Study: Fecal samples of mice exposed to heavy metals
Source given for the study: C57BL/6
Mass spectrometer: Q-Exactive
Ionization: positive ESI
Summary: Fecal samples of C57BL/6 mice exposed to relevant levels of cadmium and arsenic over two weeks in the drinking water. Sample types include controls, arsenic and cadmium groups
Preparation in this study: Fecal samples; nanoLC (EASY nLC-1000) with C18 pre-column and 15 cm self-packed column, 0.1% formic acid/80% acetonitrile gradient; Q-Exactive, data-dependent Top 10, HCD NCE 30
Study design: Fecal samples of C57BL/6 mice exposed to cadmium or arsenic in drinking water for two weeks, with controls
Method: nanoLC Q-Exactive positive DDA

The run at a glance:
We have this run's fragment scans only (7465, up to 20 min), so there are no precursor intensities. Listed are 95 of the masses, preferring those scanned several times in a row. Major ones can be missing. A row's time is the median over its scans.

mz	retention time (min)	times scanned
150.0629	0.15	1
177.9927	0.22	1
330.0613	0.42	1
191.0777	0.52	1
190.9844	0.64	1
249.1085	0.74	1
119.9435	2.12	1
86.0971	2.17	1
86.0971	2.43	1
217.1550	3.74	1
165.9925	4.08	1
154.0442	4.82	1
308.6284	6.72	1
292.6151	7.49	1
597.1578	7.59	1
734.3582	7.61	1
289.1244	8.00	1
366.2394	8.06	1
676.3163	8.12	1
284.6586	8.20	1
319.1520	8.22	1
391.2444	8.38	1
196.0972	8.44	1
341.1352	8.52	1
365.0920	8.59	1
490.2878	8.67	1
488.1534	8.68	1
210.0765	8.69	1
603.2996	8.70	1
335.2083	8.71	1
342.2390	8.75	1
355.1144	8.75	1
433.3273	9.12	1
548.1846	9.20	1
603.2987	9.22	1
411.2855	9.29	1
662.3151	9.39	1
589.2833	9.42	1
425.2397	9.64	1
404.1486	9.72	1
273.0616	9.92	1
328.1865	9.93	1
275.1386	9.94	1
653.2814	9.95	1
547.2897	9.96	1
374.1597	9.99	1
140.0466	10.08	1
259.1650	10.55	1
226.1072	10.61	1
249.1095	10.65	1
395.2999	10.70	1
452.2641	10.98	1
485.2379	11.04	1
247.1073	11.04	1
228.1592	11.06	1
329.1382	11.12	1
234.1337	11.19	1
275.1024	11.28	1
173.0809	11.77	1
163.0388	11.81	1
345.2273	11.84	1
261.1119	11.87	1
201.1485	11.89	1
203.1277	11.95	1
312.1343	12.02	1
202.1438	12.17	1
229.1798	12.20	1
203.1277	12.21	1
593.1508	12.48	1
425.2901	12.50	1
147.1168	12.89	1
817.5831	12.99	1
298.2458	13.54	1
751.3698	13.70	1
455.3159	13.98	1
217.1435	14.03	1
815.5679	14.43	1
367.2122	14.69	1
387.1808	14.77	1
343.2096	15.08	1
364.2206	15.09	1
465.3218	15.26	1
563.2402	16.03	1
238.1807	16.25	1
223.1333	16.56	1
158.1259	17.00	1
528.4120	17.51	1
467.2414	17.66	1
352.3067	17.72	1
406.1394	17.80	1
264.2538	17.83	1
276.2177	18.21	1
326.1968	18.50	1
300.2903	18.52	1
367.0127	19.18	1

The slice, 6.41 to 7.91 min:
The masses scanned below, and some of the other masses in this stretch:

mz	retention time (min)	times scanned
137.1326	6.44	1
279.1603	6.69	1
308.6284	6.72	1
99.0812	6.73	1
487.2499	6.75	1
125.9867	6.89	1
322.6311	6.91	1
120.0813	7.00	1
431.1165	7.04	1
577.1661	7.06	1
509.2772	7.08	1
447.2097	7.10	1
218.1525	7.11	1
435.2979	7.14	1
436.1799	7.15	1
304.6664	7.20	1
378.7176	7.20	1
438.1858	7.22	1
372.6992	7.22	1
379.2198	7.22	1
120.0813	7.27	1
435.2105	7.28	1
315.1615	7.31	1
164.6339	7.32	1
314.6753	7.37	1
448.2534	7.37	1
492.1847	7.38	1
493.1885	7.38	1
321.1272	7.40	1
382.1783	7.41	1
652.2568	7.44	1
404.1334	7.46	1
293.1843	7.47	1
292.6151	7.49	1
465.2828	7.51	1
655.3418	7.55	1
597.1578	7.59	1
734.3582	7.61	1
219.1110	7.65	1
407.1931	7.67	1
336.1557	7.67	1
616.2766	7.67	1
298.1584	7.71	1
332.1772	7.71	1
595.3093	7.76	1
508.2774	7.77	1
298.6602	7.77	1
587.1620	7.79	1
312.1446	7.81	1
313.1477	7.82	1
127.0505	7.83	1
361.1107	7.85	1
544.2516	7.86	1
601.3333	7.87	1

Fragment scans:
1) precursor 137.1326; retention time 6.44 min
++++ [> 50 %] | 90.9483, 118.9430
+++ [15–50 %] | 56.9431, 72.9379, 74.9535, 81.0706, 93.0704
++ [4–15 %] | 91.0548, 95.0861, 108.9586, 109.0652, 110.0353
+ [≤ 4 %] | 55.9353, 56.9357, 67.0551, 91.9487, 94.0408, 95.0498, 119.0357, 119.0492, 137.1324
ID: Best ion formula, uncertain: C10H17+. The call may need more than this one scan.

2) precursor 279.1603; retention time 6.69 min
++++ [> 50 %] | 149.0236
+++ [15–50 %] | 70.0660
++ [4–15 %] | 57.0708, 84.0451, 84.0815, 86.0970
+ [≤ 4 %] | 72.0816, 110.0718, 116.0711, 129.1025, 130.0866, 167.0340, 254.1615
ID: By mass alone: 84.0815 C5H10N+, 70.0660 C4H8N+, 57.0708 C4H9+. Commonly read as 70.0660 (proline immonium), though other structures fit. No confident formula. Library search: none.

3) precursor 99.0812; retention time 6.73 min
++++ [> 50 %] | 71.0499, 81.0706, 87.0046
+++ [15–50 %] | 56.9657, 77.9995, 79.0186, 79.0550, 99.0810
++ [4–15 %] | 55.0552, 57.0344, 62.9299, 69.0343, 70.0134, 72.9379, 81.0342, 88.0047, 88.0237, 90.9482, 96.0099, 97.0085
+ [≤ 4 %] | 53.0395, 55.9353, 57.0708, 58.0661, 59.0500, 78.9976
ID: The ion is C6H11O+.

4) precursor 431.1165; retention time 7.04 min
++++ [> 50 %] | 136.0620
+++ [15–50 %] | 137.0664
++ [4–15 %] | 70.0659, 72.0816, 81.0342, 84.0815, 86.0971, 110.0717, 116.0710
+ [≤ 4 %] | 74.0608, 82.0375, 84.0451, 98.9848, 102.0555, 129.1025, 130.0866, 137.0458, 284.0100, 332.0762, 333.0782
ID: By mass alone: 116.0710 C5H10NO2+, 86.0971 C5H12N+, 84.0815 C5H10N+, 81.0342 C5H5O+, 72.0816 C4H10N+, 70.0659 C4H8N+. No confident formula. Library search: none.

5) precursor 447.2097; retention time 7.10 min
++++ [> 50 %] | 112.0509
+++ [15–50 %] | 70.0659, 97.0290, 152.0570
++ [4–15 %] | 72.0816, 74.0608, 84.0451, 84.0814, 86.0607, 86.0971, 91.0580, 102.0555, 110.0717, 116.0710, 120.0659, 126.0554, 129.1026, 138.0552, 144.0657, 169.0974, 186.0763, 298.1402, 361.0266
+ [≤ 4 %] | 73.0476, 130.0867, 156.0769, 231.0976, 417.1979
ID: By mass alone: 144.0657 C6H10NO3+, 120.0659 C4H10NO3+, 116.0710 C5H10NO2+, 112.0509 C4H6N3O+, 102.0555 C4H8NO2+, 97.0290 C5H5O2+, 86.0971 C5H12N+, 84.0814 C5H10N+, 84.0451 C4H6NO+, 74.0608 C3H8NO+, 72.0816 C4H10N+, 70.0659 C4H8N+. Commonly read as 70.0659 (proline immonium), though other structures fit. Formula candidates: C18H31N4O9+ 0.15. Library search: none.

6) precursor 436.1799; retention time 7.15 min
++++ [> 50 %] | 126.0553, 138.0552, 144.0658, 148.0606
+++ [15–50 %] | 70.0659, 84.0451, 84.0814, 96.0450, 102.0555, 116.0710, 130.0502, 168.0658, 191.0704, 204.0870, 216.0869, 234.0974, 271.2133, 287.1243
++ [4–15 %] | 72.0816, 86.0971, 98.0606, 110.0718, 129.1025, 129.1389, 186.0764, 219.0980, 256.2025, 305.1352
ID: By mass alone: 144.0658 C6H10NO3+, 130.0502 C5H8NO3+, 129.1389 C7H17N2+, 116.0710 C5H10NO2+, 102.0555 C4H8NO2+, 98.0606 C5H8NO+, 96.0450 C5H6NO+, 86.0971 C5H12N+, 84.0814 C5H10N+, 84.0451 C4H6NO+, 72.0816 C4H10N+, 70.0659 C4H8N+. Commonly read as 84.0814 (lysine or pipecolate immonium), 84.0451 (glutamate or glutamine fragment), 70.0659 (proline immonium), though other structures fit. Formula candidates: C18H30NO11+ 0.37. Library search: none.

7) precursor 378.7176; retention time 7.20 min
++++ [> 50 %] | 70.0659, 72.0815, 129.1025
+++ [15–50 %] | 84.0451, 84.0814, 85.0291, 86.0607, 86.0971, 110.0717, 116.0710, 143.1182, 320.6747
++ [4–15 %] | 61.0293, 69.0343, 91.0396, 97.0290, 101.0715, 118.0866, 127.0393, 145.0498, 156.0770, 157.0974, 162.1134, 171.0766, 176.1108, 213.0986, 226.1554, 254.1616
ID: By mass alone: 171.0766 C7H11N2O3+, 162.1134 C7H16NO3+, 156.0770 C6H10N3O2+, 118.0866 C5H12NO2+, 116.0710 C5H10NO2+, 101.0715 C4H9N2O+, 97.0290 C5H5O2+, 91.0396 C3H7O3+, 86.0971 C5H12N+, 86.0607 C4H8NO+, 85.0291 C4H5O2+, 84.0814 C5H10N+, 84.0451 C4H6NO+, 72.0815 C4H10N+, 70.0659 C4H8N+, 69.0343 C4H5O+, 61.0293 C2H5O2+. Commonly read as 86.0971 (leucine or isoleucine immonium), 84.0814 (lysine or pipecolate immonium), 84.0451 (glutamate or glutamine fragment), though other structures fit. No confident formula. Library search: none.

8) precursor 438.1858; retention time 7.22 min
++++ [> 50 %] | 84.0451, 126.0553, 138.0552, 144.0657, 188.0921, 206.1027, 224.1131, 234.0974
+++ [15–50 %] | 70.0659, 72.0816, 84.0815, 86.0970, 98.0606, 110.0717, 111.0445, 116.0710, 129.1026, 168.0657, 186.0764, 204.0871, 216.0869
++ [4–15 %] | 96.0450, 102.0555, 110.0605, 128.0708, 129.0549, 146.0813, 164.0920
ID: By mass alone: 146.0813 C6H12NO3+, 144.0657 C6H10NO3+, 116.0710 C5H10NO2+, 110.0605 C6H8NO+, 102.0555 C4H8NO2+, 98.0606 C5H8NO+, 96.0450 C5H6NO+, 86.0970 C5H12N+, 84.0815 C5H10N+, 84.0451 C4H6NO+, 72.0816 C4H10N+, 70.0659 C4H8N+. Commonly read as 86.0970 (leucine or isoleucine immonium), 84.0815 (lysine or pipecolate immonium), 84.0451 (glutamate or glutamine fragment), though other structures fit. No confident formula. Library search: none.

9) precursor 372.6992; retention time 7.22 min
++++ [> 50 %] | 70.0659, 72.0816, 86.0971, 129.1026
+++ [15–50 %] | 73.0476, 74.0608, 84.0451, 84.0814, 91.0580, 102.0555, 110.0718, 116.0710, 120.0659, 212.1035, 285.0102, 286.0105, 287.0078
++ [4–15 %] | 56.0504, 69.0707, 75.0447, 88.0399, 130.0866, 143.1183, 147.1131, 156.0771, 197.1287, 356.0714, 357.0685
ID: By mass alone: 156.0771 C6H10N3O2+, 147.1131 C6H15N2O2+, 120.0659 C4H10NO3+, 116.0710 C5H10NO2+, 102.0555 C4H8NO2+, 88.0399 C3H6NO2+, 86.0971 C5H12N+, 84.0814 C5H10N+, 84.0451 C4H6NO+, 75.0447 C3H7O2+, 74.0608 C3H8NO+, 72.0816 C4H10N+, 70.0659 C4H8N+, 69.0707 C5H9+, 56.0504 C3H6N+. Commonly read as 86.0971 (leucine or isoleucine immonium), 84.0814 (lysine or pipecolate immonium), 84.0451 (glutamate or glutamine fragment), though other structures fit. No confident formula. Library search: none.

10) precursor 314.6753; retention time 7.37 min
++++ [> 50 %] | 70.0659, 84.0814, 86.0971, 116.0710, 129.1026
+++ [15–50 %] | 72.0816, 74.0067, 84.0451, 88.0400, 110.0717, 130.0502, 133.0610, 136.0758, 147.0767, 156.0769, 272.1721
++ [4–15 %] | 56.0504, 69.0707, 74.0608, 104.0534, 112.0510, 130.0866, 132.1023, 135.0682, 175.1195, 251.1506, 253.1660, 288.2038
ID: By mass alone: 88.0400 C3H6NO2+, 86.0971 C5H12N+, 84.0814 C5H10N+, 84.0451 C4H6NO+, 74.0608 C3H8NO+, 72.0816 C4H10N+, 70.0659 C4H8N+, 69.0707 C5H9+, 56.0504 C3H6N+. Commonly read as 86.0971 (leucine or isoleucine immonium), 84.0814 (lysine or pipecolate immonium), 84.0451 (glutamate or glutamine fragment), though other structures fit. No confident formula. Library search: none.

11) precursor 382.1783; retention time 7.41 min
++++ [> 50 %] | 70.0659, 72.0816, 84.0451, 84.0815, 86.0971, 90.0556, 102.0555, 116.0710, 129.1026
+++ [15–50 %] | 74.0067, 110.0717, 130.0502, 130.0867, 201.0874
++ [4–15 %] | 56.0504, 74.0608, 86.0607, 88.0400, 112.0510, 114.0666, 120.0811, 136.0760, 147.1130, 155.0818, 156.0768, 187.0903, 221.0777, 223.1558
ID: By mass alone: 156.0768 C6H10N3O2+, 147.1130 C6H15N2O2+, 130.0502 C5H8NO3+, 120.0811 C8H10N+, 116.0710 C5H10NO2+, 114.0666 C4H8N3O+, 112.0510 C4H6N3O+, 102.0555 C4H8NO2+, 90.0556 C3H8NO2+, 88.0400 C3H6NO2+, 86.0971 C5H12N+, 86.0607 C4H8NO+, 84.0815 C5H10N+, 84.0451 C4H6NO+, 74.0608 C3H8NO+, 72.0816 C4H10N+, 70.0659 C4H8N+, 56.0504 C3H6N+. Commonly read as 86.0971 (leucine or isoleucine immonium), 84.0815 (lysine or pipecolate immonium), 84.0451 (glutamate or glutamine fragment), though other structures fit. No confident formula. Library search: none.

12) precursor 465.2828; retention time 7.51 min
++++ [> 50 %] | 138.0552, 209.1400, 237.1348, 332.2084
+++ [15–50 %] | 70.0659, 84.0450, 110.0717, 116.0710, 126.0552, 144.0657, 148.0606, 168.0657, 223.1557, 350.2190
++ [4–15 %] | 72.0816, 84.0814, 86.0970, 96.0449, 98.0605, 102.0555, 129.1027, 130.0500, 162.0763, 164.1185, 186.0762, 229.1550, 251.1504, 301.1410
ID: Likely formula C22H36N6O5 ([M+H]+, ion C22H37N6O5+). Class: Polypeptides.
Peak assignments:
  70.0659 = C4H8N+
  72.0816 = C4H10N+
  84.0450 = C4H6NO+
  84.0814 = C5H10N+
  86.0970 = C5H12N+
  96.0449 = C5H6NO+
  98.0605 = C5H8NO+
  102.0555 = C4H8NO2+
  110.0717 = C5H8N3+
  116.0710 = C5H10NO2+
  126.0552 = C6H8NO2+
  129.1027 = C6H13N2O+
  130.0500 = C5H8NO3+
  138.0552 = C7H8NO2+
  144.0657 = C6H10NO3+
  148.0606 = C5H10NO4+
  162.0763 = C6H12NO4+
  164.1185 = C9H14N3+
  168.0657 = C8H10NO3+
  186.0762 = C8H12NO4+
  229.1550 = C11H21N2O3+
  237.1348 = C11H17N4O2+
  251.1504 = C12H19N4O2+
  332.2084 = C17H26N5O2+
  350.2190 = C17H28N5O3+

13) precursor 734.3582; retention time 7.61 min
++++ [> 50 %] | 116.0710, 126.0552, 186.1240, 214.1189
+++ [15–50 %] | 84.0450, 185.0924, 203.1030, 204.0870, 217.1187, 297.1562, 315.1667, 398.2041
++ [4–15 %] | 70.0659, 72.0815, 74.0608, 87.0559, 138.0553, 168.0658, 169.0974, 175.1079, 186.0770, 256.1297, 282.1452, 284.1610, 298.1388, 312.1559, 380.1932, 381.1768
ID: Likely formula C30H51N7O14 ([M+H]+, ion C30H52N7O14+). Class: Carboxylic acids and derivatives.
Peak assignments:
  70.0659 = C4H8N+
  72.0815 = C4H10N+
  74.0608 = C3H8NO+
  84.0450 = C4H6NO+
  87.0559 = C3H7N2O+
  116.0710 = C5H10NO2+
  126.0552 = C6H8NO2+
  138.0553 = C7H8NO2+
  168.0658 = C8H10NO3+
  169.0974 = C8H13N2O2+
  175.1079 = C7H15N2O3+
  185.0924 = C8H13N2O3+
  186.0770 = C8H12NO4+
  186.1240 = C8H16N3O2+
  203.1030 = C8H15N2O4+
  204.0870 = C8H14NO5+
  214.1189 = C9H16N3O3+
  217.1187 = C9H17N2O4+
  256.1297 = C11H18N3O4+
  282.1452 = C13H20N3O4+
  284.1610 = C13H22N3O4+
  312.1559 = C14H22N3O5+

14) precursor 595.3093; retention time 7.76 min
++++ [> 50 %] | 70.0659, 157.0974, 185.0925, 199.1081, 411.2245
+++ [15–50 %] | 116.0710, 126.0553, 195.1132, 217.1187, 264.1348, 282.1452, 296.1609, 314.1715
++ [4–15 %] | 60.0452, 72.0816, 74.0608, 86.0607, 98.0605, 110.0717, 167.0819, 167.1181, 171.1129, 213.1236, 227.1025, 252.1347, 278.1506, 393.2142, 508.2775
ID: Likely formula C27H42N6O9 ([M+H]+, ion C27H43N6O9+). Class: Polypeptides.
Structure candidates for C27H42N6O9 [M+H]+, most likely first:
  CC(O)C(NC(=O)C1CCCN1C(=O)C1CCCN1C(=O)C1CCCN1C(=O)C(N)CO)C(=O)N1CCCC1C(=O)O (in silico), p=0.22
  something else, p=0.78
Peak assignments:
  60.0452 = C2H6NO+
  70.0659 = C4H8N+
  72.0816 = C4H10N+
  74.0608 = C3H8NO+
  86.0607 = C4H8NO+
  98.0605 = C5H8NO+
  110.0717 = C5H8N3+
  116.0710 = C5H10NO2+
  126.0553 = C6H8NO2+
  157.0974 = C7H13N2O2+
  167.0819 = C8H11N2O2+
  167.1181 = C9H15N2O+
  171.1129 = C8H15N2O2+
  185.0925 = C8H13N2O3+
  195.1132 = C10H15N2O2+
  199.1081 = C9H15N2O3+
  213.1236 = C10H17N2O3+
  217.1187 = C9H17N2O4+
  252.1347 = C12H18N3O3+
  264.1348 = C13H18N3O3+
  278.1506 = C14H20N3O3+
  282.1452 = C13H20N3O4+
  296.1609 = C14H22N3O4+
  314.1715 = C14H24N3O5+
  411.2245 = C19H31N4O6+
  508.2775 = C24H38N5O7+ loss of C3H5NO2

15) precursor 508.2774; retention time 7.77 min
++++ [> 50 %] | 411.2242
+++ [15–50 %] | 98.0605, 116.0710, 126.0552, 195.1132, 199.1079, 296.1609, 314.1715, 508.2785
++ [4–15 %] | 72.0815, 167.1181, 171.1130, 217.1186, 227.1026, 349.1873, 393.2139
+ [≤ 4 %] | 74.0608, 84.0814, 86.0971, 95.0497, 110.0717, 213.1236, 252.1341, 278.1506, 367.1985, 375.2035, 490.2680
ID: Likely formula C24H37N5O7 ([M+H]+, ion C24H38N5O7+). Class: Polypeptides.
Structure candidates for C24H37N5O7 [M+H]+, most likely first:
  CC(O)C(NC(=O)C1CCCN1C(=O)C1CCCN1C(=O)C1CCCN1)C(=O)N1CCCC1C(=O)O (in silico), p=0.13
  CC(O)C(NC(=O)C1CCCN1C(=O)C1CCCN1)C(=O)N1CCCC1C(=O)N1CCCC1C(=O)O, p=0.10
  something else, p=0.77
Peak assignments:
  72.0815 = C4H10N+
  98.0605 = C5H8NO+
  116.0710 = C5H10NO2+
  126.0552 = C6H8NO2+
  167.1181 = C9H15N2O+
  171.1130 = C8H15N2O2+
  195.1132 = C10H15N2O2+
  199.1079 = C9H15N2O3+
  217.1186 = C9H17N2O4+
  227.1026 = C10H15N2O4+
  296.1609 = C14H22N3O4+
  314.1715 = C14H24N3O5+
  349.1873 = C17H25N4O4+
  393.2139 = C19H29N4O5+
  411.2242 = C19H31N4O6+ loss of C5H7NO
  508.2785 = precursor

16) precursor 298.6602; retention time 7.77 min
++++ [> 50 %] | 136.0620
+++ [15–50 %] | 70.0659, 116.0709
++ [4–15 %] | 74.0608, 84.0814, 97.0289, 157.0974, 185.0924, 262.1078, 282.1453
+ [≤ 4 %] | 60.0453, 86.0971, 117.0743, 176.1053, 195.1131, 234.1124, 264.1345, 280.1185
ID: By mass alone: 97.0289 C5H5O2+, 74.0608 C3H8NO+, 70.0659 C4H8N+. Commonly read as 70.0659 (proline immonium), though other structures fit. No confident formula. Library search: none.

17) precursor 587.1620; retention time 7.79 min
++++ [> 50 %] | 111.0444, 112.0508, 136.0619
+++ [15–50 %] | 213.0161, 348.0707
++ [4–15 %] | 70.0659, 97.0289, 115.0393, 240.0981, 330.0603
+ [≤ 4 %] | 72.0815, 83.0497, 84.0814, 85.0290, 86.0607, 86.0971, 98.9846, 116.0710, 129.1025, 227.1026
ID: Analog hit: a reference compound | Nc1ccn(C2OC(CO)C(OP(=O)(O)OCC3OC(n4cnc5c(N)ncnc54)C(O)C3O)C2O)c(=O)n1 | [M+H]+ | delta +14.0157 | +CH2. (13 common, 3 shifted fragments) Likely C20H27N8O11P, observed as [M+H]+. The link is tentative.
Peak assignments:
  70.0659 = C4H8N+
  72.0815 = C4H10N+
  83.0497 = C5H7O+
  84.0814 = C5H10N+
  85.0290 = C4H5O2+
  86.0971 = C5H12N+
  97.0289 = C5H5O2+
  111.0444 = C6H7O2+
  112.0508 = C4H6N3O+
  115.0393 = C5H7O3+
  116.0710 = C5H10NO2+
  129.1025 = C6H13N2O+

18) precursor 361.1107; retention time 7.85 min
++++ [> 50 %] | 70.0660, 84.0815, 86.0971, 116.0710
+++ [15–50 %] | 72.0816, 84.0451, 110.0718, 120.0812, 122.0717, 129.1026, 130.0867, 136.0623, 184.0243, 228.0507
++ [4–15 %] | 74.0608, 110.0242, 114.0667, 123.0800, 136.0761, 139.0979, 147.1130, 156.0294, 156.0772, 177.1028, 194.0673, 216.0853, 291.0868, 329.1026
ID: By mass alone: 156.0772 C6H10N3O2+, 147.1130 C6H15N2O2+, 139.0979 C6H11N4+, 122.0717 C6H8N3+, 120.0812 C8H10N+, 116.0710 C5H10NO2+, 110.0242 C5H4NO2+, 86.0971 C5H12N+, 84.0815 C5H10N+, 84.0451 C4H6NO+, 74.0608 C3H8NO+, 72.0816 C4H10N+, 70.0660 C4H8N+. Commonly read as 120.0812 (phenylalanine immonium), 86.0971 (leucine or isoleucine immonium), 84.0815 (lysine or pipecolate immonium), though other structures fit. Formula candidates: C11H17N6O8+ 0.15. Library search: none.

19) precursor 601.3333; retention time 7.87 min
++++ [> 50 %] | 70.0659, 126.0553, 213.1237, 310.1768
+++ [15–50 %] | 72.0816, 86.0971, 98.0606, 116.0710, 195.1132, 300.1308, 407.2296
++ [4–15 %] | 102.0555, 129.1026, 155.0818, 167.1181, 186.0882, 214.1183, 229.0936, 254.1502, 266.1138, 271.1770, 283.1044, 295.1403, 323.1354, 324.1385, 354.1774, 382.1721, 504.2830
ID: Likely O=C(O)C1CCCN1C(=O)C1CCCN1C(=O)C1CCCN1C(=O)C1CCCN1C(=O)C1CCCN1C(=O)C1CCCN1 or a close isomer (C30H44N6O7, [M+H]+).
Peak assignments:
  70.0659 = C4H8N+
  72.0816 = C4H10N+
  86.0971 = C5H12N+
  98.0606 = C5H8NO+
  102.0555 = C4H8NO2+
  116.0710 = C5H10NO2+
  126.0553 = C6H8NO2+
  129.1026 = C6H13N2O+
  155.0818 = C7H11N2O2+
  167.1181 = C9H15N2O+
  186.0882 = C7H12N3O3+
  195.1132 = C10H15N2O2+
  213.1237 = C10H17N2O3+
  229.0936 = C8H13N4O4+
  254.1502 = C12H20N3O3+
  266.1138 = C12H16N3O4+
  271.1770 = C12H23N4O3+
  283.1044 = C11H15N4O5+
  295.1403 = C13H19N4O4+
  300.1308 = C11H18N5O5+
  310.1768 = C15H24N3O4+
  323.1354 = C14H19N4O5+
  324.1385 = C23H18NO+
  354.1774 = C15H24N5O5+
  382.1721 = C16H24N5O6+
  407.2296 = C20H31N4O5+
  504.2830 = C25H38N5O6+ loss of C5H7NO

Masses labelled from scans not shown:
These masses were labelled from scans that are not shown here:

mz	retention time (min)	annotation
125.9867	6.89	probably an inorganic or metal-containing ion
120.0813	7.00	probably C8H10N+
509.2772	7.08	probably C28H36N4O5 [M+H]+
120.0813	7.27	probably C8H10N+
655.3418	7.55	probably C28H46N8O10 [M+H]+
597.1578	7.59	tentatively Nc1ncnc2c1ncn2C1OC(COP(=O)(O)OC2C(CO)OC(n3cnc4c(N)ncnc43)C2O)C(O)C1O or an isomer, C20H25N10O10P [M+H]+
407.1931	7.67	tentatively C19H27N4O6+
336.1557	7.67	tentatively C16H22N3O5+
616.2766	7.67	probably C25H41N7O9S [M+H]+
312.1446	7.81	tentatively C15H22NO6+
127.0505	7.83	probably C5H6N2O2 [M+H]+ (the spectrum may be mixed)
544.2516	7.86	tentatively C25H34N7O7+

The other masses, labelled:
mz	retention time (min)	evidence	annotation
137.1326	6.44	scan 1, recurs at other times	tentatively C10H17+ (perhaps background, or a peak's tail)
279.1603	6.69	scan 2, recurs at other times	unassigned (perhaps background, or a peak's tail)
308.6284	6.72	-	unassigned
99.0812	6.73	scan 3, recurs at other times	probably C6H11O+ (perhaps background, or a peak's tail)
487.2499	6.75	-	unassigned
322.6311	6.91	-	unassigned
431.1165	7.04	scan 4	unassigned
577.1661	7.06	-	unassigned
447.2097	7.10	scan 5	unassigned
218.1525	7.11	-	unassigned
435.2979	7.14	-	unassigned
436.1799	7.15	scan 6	unassigned
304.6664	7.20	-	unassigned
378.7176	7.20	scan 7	unassigned
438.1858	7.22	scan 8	unassigned
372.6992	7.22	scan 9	unassigned
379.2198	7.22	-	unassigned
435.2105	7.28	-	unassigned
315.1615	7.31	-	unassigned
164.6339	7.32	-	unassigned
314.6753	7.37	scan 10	unassigned
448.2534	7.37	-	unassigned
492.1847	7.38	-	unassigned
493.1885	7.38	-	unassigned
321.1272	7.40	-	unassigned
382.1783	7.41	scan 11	unassigned
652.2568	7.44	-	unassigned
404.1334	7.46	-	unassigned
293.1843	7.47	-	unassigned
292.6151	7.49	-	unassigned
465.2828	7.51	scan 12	probably C22H36N6O5 [M+H]+
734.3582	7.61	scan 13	probably C30H51N7O14 [M+H]+
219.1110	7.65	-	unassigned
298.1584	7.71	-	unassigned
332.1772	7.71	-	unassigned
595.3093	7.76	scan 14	probably C27H42N6O9 [M+H]+
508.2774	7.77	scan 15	probably C24H37N5O7 [M+H]+
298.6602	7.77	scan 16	unassigned
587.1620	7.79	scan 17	probably C20H27N8O11P [M+H]+
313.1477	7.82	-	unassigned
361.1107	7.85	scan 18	unassigned
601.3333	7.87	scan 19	likely O=C(O)C1CCCN1C(=O)C1CCCN1C(=O)C1CCCN1C(=O)C1CCCN1C(=O)C1CCCN1C(=O)C1CCCN1 or an isomer, C30H44N6O7 [M+H]+, usually a lab contaminant